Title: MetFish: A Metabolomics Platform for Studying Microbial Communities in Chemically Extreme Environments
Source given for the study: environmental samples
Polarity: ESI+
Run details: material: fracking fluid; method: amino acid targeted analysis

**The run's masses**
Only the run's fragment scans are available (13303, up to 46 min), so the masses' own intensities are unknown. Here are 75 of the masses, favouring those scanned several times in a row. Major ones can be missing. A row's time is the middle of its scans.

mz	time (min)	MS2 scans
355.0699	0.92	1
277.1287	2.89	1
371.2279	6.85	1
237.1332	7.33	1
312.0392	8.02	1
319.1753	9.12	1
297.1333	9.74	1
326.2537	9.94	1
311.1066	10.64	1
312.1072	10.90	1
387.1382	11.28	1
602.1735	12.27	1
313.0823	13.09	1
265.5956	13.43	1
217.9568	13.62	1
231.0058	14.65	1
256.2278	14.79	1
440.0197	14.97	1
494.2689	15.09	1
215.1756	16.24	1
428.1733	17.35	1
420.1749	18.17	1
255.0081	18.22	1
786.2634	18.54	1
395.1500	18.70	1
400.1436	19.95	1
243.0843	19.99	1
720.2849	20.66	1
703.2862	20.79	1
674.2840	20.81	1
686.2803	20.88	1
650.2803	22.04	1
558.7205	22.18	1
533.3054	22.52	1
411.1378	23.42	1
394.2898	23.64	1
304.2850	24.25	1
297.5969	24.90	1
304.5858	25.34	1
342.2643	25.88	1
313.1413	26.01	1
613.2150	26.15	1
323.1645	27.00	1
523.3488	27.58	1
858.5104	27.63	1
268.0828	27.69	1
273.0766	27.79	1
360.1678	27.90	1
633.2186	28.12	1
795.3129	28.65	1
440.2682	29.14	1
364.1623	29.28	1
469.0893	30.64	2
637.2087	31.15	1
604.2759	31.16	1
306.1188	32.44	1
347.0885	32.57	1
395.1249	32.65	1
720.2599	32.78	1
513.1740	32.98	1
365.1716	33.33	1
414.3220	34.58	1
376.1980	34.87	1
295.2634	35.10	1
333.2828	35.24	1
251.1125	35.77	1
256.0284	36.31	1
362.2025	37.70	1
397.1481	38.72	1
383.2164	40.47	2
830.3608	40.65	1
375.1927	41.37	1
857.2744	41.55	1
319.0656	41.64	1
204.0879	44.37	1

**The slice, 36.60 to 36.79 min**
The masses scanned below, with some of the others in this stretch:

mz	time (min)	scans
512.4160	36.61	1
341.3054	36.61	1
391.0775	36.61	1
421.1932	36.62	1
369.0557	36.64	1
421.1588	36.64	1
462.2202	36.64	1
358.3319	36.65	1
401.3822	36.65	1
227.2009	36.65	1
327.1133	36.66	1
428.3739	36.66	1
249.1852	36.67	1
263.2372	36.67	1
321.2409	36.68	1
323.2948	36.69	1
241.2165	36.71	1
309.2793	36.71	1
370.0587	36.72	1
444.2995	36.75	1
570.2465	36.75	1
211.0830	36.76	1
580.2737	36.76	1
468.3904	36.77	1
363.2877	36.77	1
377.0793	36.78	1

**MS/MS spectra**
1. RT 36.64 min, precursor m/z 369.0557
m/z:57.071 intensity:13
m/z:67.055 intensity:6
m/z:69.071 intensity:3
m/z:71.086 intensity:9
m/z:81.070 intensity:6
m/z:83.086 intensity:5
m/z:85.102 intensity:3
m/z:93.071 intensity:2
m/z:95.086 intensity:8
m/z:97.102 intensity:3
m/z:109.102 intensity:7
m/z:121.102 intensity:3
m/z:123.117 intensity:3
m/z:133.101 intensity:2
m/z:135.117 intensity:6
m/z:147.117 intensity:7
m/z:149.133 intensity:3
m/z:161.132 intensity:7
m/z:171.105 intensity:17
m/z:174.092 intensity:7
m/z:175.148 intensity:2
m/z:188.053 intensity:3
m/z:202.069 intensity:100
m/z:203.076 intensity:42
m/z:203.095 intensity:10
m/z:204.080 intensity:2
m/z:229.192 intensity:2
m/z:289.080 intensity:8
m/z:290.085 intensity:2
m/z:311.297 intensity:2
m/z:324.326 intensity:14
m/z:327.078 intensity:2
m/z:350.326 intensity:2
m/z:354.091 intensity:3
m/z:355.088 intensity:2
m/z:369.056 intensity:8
Ion C19H17N2S3+, likely [M+H]+ of C19H16N2S3; structure open. This scan alone may not settle the call. Confidence 0.71.
Peak assignments:
- 369.056: C19H17N2S3+ precursor
- 289.080: C18H13N2S+ (CH4S2 lost)
- 202.069: C12H12NS+ (C7H5NS2 lost)
- 95.086: C7H11+
- 81.070: C6H9+
- 67.055: C5H7+
- 57.071: C4H9+

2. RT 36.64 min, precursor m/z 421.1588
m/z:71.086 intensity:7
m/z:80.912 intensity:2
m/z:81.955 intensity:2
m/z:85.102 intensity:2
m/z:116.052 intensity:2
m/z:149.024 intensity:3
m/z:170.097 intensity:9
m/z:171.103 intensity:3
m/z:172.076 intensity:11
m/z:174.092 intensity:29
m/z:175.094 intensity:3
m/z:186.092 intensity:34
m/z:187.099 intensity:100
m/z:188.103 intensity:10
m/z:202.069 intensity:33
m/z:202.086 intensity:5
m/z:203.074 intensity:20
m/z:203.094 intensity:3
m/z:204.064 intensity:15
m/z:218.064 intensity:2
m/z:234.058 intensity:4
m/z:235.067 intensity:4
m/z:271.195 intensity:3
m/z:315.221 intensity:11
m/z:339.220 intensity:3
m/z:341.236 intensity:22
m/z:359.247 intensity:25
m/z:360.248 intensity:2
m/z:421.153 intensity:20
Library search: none. No confident formula. Small ions: 71.086 C5H11+.

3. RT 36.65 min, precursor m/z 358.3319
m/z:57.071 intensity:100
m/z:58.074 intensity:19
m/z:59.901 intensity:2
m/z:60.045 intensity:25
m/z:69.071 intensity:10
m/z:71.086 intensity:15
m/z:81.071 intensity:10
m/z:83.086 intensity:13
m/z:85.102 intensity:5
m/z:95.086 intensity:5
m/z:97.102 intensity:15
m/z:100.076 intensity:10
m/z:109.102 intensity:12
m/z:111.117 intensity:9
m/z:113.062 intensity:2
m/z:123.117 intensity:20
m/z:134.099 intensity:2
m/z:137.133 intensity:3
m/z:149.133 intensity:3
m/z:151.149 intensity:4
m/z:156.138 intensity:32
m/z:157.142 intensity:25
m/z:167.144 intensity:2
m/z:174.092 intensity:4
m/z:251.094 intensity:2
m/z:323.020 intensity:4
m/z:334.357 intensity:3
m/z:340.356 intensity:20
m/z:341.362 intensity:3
The ion is C21H44NO3+. Confidence 0.96.
Peak assignments:
- 156.138: C9H18NO+
- 123.117: C9H15+
- 111.117: C8H15+
- 109.102: C8H13+
- 100.076: C5H10NO+
- 97.102: C7H13+
- 95.086: C7H11+
- 85.102: C6H13+
- 83.086: C6H11+
- 81.071: C6H9+
- 71.086: C5H11+
- 69.071: C5H9+
- 60.045: C2H6NO+
- 57.071: C4H9+

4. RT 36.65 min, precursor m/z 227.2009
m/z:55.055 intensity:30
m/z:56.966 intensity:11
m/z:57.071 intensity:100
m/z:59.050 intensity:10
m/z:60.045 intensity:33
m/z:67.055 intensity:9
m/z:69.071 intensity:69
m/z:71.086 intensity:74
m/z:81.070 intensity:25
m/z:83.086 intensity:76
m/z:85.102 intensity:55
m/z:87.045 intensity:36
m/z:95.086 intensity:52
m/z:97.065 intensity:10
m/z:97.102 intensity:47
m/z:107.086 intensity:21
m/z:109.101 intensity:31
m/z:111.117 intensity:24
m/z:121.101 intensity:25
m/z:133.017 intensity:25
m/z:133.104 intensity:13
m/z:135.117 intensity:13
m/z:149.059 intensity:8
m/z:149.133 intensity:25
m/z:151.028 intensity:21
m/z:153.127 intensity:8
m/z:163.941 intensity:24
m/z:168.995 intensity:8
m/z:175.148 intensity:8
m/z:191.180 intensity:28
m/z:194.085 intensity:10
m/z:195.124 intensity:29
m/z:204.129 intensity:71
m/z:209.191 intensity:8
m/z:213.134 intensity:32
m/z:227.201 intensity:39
Ion C14H27O2+, likely [M+H]+ of C14H26O2; structure open. Confidence 0.97.
Peak assignments:
- 227.201: C14H27O2+ precursor
- 209.191: C14H25O+ (H2O lost)
- 191.180: C14H23+ (2 H2O lost)
- 175.148: C13H19+
- 153.127: C10H17O+ (C4H10O lost)
- 149.133: C11H17+
- 121.101: C9H13+
- 111.117: C8H15+ (C6H12O2 lost)
- 109.101: C8H13+ (C6H14O2 lost)
- 107.086: C8H11+
- 97.102: C7H13+ (C7H14O2 lost)
- 97.065: C6H9O+ (C8H18O lost)
- 95.086: C7H11+ (C7H16O2 lost)
- 87.045: C4H7O2+ (C10H20 lost)
- 85.102: C6H13+ (C8H14O2 lost)
- 83.086: C6H11+ (C8H16O2 lost)
- 81.070: C6H9+ (C8H18O2 lost)
- 71.086: C5H11+ (C9H16O2 lost)
- 69.071: C5H9+ (C9H18O2 lost)
- 67.055: C5H7+ (C9H20O2 lost)
- 59.050: C3H7O+ (C11H20O lost)
- 57.071: C4H9+ (C10H18O2 lost)
- 55.055: C4H7+ (C10H20O2 lost)

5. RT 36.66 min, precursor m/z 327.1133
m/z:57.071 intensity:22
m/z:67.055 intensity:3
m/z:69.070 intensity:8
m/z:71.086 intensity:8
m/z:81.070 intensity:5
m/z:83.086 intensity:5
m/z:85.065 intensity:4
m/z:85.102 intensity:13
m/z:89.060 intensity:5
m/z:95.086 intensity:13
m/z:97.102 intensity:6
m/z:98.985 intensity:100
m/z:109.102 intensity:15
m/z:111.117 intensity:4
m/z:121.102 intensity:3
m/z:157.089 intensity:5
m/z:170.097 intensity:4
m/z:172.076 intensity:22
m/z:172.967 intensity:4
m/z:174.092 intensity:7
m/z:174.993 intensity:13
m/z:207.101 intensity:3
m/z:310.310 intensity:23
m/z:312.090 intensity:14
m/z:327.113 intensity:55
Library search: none. No confident formula. Small ions: 109.102 C8H13+, 97.102 C7H13+, 95.086 C7H11+, 85.102 C6H13+, 71.086 C5H11+, 69.070 C5H9+, 57.071 C4H9+.

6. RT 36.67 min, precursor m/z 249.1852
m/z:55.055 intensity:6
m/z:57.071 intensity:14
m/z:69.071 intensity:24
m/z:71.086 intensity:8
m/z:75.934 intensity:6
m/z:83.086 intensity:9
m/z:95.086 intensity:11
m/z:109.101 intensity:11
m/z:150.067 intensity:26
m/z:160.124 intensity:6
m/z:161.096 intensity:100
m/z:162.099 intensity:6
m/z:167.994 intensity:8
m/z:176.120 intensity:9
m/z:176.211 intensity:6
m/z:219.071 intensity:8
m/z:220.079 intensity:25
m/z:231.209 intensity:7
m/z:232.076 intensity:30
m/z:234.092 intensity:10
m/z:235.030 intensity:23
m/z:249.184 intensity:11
Ion formula probably C16H25O2+. Confidence 0.69.
Chance of each structure for C16H24O2 [M+H]+:
- 1-(2,2-dimethyl-3H-1-benzofuran-5-yl)-2-methylpentan-1-ol, CCCC(C)C(O)c1ccc2c(c1)CC(C)(C)O2 (0.05)
- 1-(2,2-dimethyl-3H-1-benzofuran-5-yl)-2-ethylbutan-1-ol, CCC(CC)C(O)c1ccc2c(c1)CC(C)(C)O2 (0.03)
- 1-(2,2-dimethyl-3H-1-benzofuran-5-yl)-4-methylpentan-1-ol, CC(C)CCC(O)c1ccc2c(c1)CC(C)(C)O2 (0.03)
- something else (0.89)
Peak assignments:
- 249.184: C16H25O2+ precursor
- 161.096: C11H13O+ (C5H12O lost)
- 109.101: C8H13+ (C8H12O2 lost)
- 95.086: C7H11+ (C9H14O2 lost)
- 83.086: C6H11+ (C10H14O2 lost)
- 71.086: C5H11+ (C11H14O2 lost)
- 69.071: C5H9+ (C11H16O2 lost)
- 57.071: C4H9+ (C12H16O2 lost)
- 55.055: C4H7+ (C12H18O2 lost)

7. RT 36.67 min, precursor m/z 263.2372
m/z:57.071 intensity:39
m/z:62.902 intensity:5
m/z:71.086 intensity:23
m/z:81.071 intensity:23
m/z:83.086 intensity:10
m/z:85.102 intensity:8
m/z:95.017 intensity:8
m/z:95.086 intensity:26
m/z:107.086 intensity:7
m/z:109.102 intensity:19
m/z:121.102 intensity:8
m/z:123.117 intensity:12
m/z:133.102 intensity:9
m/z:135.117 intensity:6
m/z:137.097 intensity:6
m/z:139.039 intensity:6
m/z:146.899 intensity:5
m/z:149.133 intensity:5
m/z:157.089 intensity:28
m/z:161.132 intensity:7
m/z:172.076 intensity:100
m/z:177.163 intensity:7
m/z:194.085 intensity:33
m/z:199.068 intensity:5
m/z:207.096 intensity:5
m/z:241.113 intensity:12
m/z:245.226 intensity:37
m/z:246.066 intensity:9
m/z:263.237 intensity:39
The ion is C18H31O+.

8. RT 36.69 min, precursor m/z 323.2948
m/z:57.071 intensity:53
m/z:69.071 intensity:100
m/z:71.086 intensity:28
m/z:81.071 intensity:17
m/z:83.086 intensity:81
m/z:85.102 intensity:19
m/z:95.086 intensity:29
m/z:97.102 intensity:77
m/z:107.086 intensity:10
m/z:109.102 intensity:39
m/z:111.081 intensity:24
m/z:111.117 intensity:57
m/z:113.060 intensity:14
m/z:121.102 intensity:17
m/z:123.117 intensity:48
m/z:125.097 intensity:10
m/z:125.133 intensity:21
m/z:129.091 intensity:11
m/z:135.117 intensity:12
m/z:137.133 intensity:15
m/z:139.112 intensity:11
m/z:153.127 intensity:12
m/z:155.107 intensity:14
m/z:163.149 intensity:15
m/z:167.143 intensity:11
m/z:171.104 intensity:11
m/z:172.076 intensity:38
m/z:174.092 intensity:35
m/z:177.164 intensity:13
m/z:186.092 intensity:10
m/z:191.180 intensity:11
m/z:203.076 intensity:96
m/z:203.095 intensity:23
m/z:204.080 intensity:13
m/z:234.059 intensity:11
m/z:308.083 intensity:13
Ion formula probably C21H39O2+. Confidence 0.90.
Peak assignments:
- 191.180: C14H23+ (C7H16O2 lost)
- 177.164: C13H21+ (C8H18O2 lost)
- 167.143: C11H19O+ (C10H20O lost)
- 163.149: C12H19+ (C9H20O2 lost)
- 155.107: C9H15O2+ (C12H24 lost)
- 153.127: C10H17O+ (C11H22O lost)
- 139.112: C9H15O+ (C12H24O lost)
- 137.133: C10H17+ (C11H22O2 lost)
- 135.117: C10H15+ (C11H24O2 lost)
- 129.091: C7H13O2+ (C14H26 lost)
- 125.133: C9H17+ (C12H22O2 lost)
- 125.097: C8H13O+ (C13H26O lost)
- 123.117: C9H15+
- 121.102: C9H13+
- 113.060: C6H9O2+
- 111.117: C8H15+
- 111.081: C7H11O+
- 109.102: C8H13+
- 107.086: C8H11+
- 97.102: C7H13+
- 95.086: C7H11+
- 85.102: C6H13+
- 83.086: C6H11+
- 81.071: C6H9+
- 71.086: C5H11+
- 69.071: C5H9+
- 57.071: C4H9+

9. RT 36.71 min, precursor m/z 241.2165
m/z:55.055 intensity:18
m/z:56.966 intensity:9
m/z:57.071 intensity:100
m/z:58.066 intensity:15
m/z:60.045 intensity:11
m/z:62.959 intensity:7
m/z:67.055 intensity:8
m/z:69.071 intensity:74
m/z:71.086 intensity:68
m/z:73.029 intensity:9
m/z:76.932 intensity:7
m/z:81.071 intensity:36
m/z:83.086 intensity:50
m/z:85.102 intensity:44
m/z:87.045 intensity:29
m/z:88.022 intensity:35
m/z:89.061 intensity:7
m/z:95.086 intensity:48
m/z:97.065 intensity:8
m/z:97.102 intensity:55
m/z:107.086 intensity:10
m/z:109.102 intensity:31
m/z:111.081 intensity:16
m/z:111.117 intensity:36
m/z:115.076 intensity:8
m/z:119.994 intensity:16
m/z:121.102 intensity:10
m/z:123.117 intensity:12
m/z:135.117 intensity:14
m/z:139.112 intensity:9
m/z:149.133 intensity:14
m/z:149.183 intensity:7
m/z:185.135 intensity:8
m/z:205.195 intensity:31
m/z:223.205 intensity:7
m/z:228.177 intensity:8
The ion is C15H29O2+. Confidence 1.00.
Peak assignments:
- 205.195: C15H25+ (2 H2O lost)
- 139.112: C9H15O+ (C6H14O lost)
- 123.117: C9H15+ (C6H14O2 lost)
- 121.102: C9H13+
- 115.076: C6H11O2+ (C9H18 lost)
- 111.117: C8H15+ (C7H14O2 lost)
- 111.081: C7H11O+ (C8H18O lost)
- 109.102: C8H13+ (C7H16O2 lost)
- 107.086: C8H11+
- 97.102: C7H13+ (C8H16O2 lost)
- 97.065: C6H9O+ (C9H20O lost)
- 95.086: C7H11+ (C8H18O2 lost)
- 87.045: C4H7O2+ (C11H22 lost)
- 85.102: C6H13+ (C9H16O2 lost)
- 83.086: C6H11+ (C9H18O2 lost)
- 81.071: C6H9+ (C9H20O2 lost)
- 73.029: C3H5O2+ (C12H24 lost)
- 71.086: C5H11+ (C10H18O2 lost)
- 69.071: C5H9+ (C10H20O2 lost)
- 67.055: C5H7+ (C10H22O2 lost)
- 57.071: C4H9+ (C11H20O2 lost)
- 55.055: C4H7+ (C11H22O2 lost)

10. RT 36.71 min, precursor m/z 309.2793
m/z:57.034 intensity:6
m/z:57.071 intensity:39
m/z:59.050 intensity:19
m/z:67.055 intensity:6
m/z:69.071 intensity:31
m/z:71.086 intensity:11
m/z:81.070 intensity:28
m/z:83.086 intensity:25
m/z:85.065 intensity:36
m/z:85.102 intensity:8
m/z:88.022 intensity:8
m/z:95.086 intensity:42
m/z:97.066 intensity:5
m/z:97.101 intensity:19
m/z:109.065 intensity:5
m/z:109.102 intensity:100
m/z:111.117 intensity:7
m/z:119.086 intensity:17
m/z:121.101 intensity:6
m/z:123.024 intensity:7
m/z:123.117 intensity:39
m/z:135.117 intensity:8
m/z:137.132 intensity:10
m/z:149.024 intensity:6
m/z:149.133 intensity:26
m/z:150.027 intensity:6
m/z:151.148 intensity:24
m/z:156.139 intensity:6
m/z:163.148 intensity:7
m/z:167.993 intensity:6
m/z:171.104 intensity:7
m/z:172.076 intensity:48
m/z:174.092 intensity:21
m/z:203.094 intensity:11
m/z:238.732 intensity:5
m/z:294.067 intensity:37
Ion C20H37O2+, likely [M+H]+ of C20H36O2; structure open. Confidence 0.83.
Peak assignments:
- 163.148: C12H19+ (C8H18O2 lost)
- 151.148: C11H19+ (C9H18O2 lost)
- 149.133: C11H17+ (C9H20O2 lost)
- 137.132: C10H17+ (C10H20O2 lost)
- 135.117: C10H15+ (C10H22O2 lost)
- 123.117: C9H15+ (C11H22O2 lost)
- 121.101: C9H13+ (C11H24O2 lost)
- 119.086: C9H11+
- 111.117: C8H15+ (C12H22O2 lost)
- 109.102: C8H13+
- 109.065: C7H9O+
- 97.101: C7H13+
- 97.066: C6H9O+
- 95.086: C7H11+
- 85.102: C6H13+
- 85.065: C5H9O+
- 83.086: C6H11+
- 81.070: C6H9+
- 71.086: C5H11+
- 69.071: C5H9+
- 67.055: C5H7+
- 59.050: C3H7O+
- 57.071: C4H9+
- 57.034: C3H5O+

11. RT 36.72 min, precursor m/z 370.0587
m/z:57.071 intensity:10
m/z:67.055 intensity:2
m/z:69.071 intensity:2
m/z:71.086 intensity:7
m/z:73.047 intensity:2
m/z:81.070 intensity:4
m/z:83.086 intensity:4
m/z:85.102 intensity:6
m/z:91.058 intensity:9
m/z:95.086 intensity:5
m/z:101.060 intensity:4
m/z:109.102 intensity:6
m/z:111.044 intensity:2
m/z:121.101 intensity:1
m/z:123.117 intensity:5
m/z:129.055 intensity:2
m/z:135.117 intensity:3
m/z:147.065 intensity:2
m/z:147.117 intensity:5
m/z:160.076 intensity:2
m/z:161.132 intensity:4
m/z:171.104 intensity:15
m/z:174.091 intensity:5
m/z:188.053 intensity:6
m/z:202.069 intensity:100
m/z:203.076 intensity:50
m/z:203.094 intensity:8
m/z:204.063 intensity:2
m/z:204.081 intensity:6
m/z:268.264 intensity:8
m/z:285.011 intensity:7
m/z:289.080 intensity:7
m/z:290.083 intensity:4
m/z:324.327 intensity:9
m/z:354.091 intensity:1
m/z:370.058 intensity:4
Ion formula probably C19H17N2S3+. The selected precursor is its M+1 isotope peak. Confidence 0.68.

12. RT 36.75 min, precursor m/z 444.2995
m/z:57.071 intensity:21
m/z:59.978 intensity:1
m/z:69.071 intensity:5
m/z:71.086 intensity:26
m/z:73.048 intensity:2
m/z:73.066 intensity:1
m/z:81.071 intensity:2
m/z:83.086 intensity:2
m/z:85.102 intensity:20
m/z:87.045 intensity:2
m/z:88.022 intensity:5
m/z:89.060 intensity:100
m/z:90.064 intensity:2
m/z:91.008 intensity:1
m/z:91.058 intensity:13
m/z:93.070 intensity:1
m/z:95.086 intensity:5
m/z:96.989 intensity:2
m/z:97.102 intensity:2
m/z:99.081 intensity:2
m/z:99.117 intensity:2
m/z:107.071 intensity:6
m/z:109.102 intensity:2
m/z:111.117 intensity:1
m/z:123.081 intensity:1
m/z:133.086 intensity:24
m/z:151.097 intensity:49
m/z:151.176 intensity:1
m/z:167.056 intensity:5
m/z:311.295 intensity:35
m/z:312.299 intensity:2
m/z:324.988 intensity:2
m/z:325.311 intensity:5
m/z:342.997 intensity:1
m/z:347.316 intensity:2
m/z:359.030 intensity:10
Ion C20H46NO7S+, likely [M+NH4]+ of C20H42O7S; structure open. Confidence 0.74.
Chance of each structure for C20H42O7S [M+NH4]+:
- 2-[2-(2-tetradecoxyethoxy)ethoxy]ethyl hydrogen sulfate, CCCCCCCCCCCCCCOCCOCCOCCOS(=O)(=O)O (0.38)
- something else (0.62)
Peak assignments:
- 167.056: C5H11O6+
- 151.097: C6H15O4+
- 133.086: C6H13O3+
- 107.071: C4H11O3+
- 95.086: C7H11+
- 91.058: C4H11S+
- 89.060: C4H9O2+
- 85.102: C6H13+
- 71.086: C5H11+
- 69.071: C5H9+
- 57.071: C4H9+

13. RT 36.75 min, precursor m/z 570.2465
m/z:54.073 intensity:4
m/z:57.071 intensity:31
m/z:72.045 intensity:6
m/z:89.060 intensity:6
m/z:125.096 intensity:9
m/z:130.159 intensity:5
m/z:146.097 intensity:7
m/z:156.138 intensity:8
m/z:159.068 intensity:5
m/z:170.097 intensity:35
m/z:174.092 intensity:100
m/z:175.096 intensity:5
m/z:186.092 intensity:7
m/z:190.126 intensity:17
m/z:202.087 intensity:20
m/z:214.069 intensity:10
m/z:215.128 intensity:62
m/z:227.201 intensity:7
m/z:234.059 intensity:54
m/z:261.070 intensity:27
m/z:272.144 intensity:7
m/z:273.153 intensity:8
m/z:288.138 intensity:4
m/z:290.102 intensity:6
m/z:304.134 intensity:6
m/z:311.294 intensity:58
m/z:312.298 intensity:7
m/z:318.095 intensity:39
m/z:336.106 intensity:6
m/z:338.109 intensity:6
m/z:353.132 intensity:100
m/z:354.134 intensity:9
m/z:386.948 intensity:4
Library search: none. Tentative formulas, best first: C30H40N3O4S2+ 0.11. Small ions: 146.097 C10H12N+, 89.060 C4H9O2+, 72.045 C3H6NO+, 57.071 C4H9+.

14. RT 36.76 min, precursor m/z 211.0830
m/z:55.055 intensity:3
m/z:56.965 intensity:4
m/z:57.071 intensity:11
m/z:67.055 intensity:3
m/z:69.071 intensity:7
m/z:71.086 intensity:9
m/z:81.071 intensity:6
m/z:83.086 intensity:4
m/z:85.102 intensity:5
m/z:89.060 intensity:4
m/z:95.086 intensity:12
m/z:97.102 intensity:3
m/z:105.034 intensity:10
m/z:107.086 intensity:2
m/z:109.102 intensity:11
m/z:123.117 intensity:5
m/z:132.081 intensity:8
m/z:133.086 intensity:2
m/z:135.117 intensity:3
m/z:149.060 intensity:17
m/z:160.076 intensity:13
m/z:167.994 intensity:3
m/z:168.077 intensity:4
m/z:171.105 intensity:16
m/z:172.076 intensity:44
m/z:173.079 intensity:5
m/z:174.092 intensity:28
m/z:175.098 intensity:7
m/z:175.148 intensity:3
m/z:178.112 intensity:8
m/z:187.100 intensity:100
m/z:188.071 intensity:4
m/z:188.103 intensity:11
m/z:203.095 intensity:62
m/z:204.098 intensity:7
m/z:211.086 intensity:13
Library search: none. No confident formula. Small ions: 132.081 C9H10N+, 95.086 C7H11+, 81.071 C6H9+, 69.071 C5H9+.

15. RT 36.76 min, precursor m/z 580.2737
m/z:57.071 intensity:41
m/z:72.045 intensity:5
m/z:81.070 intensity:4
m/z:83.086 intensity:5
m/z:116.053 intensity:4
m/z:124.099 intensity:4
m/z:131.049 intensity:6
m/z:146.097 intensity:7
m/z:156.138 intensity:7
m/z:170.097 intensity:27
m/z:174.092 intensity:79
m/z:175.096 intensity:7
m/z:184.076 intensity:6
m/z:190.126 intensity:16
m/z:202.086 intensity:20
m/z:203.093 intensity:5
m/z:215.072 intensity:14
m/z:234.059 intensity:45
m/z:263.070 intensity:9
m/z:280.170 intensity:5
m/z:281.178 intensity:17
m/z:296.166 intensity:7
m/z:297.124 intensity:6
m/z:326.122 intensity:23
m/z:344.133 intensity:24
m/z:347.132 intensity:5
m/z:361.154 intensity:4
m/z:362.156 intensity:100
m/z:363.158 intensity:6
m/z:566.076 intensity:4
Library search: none. No confident formula. Small ions: 146.097 C10H12N+, 57.071 C4H9+.

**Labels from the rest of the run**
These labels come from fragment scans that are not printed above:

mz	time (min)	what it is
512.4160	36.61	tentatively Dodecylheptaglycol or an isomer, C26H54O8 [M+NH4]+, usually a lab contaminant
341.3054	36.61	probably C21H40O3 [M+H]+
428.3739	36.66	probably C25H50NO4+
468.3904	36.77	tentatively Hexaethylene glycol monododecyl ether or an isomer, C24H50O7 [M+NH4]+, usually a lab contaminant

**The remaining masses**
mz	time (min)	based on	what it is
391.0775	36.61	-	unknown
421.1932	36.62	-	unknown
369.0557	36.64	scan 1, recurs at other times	probably C19H16N2S3 [M+H]+ (perhaps background, or a peak's tail)
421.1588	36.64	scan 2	unknown
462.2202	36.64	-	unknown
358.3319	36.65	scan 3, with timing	probably [M+NH4]+ of the molecule that gives 341.3054 (C21H40O3)
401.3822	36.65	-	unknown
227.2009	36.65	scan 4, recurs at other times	probably C14H26O2 [M+H]+ (perhaps background, or a peak's tail)
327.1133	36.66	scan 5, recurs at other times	unknown (perhaps background, or a peak's tail)
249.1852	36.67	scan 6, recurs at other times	tentatively C16H25O2+ (perhaps background, or a peak's tail)
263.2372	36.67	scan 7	probably C18H31O+
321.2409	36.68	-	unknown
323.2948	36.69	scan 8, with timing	probably [M+H-H2O]+ of the molecule that gives 341.3054 (C21H40O3)
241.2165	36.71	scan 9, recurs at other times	C15H29O2+ (perhaps background, or a peak's tail)
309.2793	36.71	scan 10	probably C20H36O2 [M+H]+
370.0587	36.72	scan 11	perhaps an isotope peak of C19H17N2S3+
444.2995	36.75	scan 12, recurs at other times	probably C20H42O7S [M+NH4]+ (perhaps background, or a peak's tail)
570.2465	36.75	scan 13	unknown
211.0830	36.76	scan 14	unknown
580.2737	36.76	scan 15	unknown
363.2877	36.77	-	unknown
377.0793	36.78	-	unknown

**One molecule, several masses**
- At 36.61 min, 3 masses probably come from one molecule, C21H40O3: 341.3054 [M+H]+, 358.3319 [M+NH4]+ and 323.2948 [M+H-H2O]+.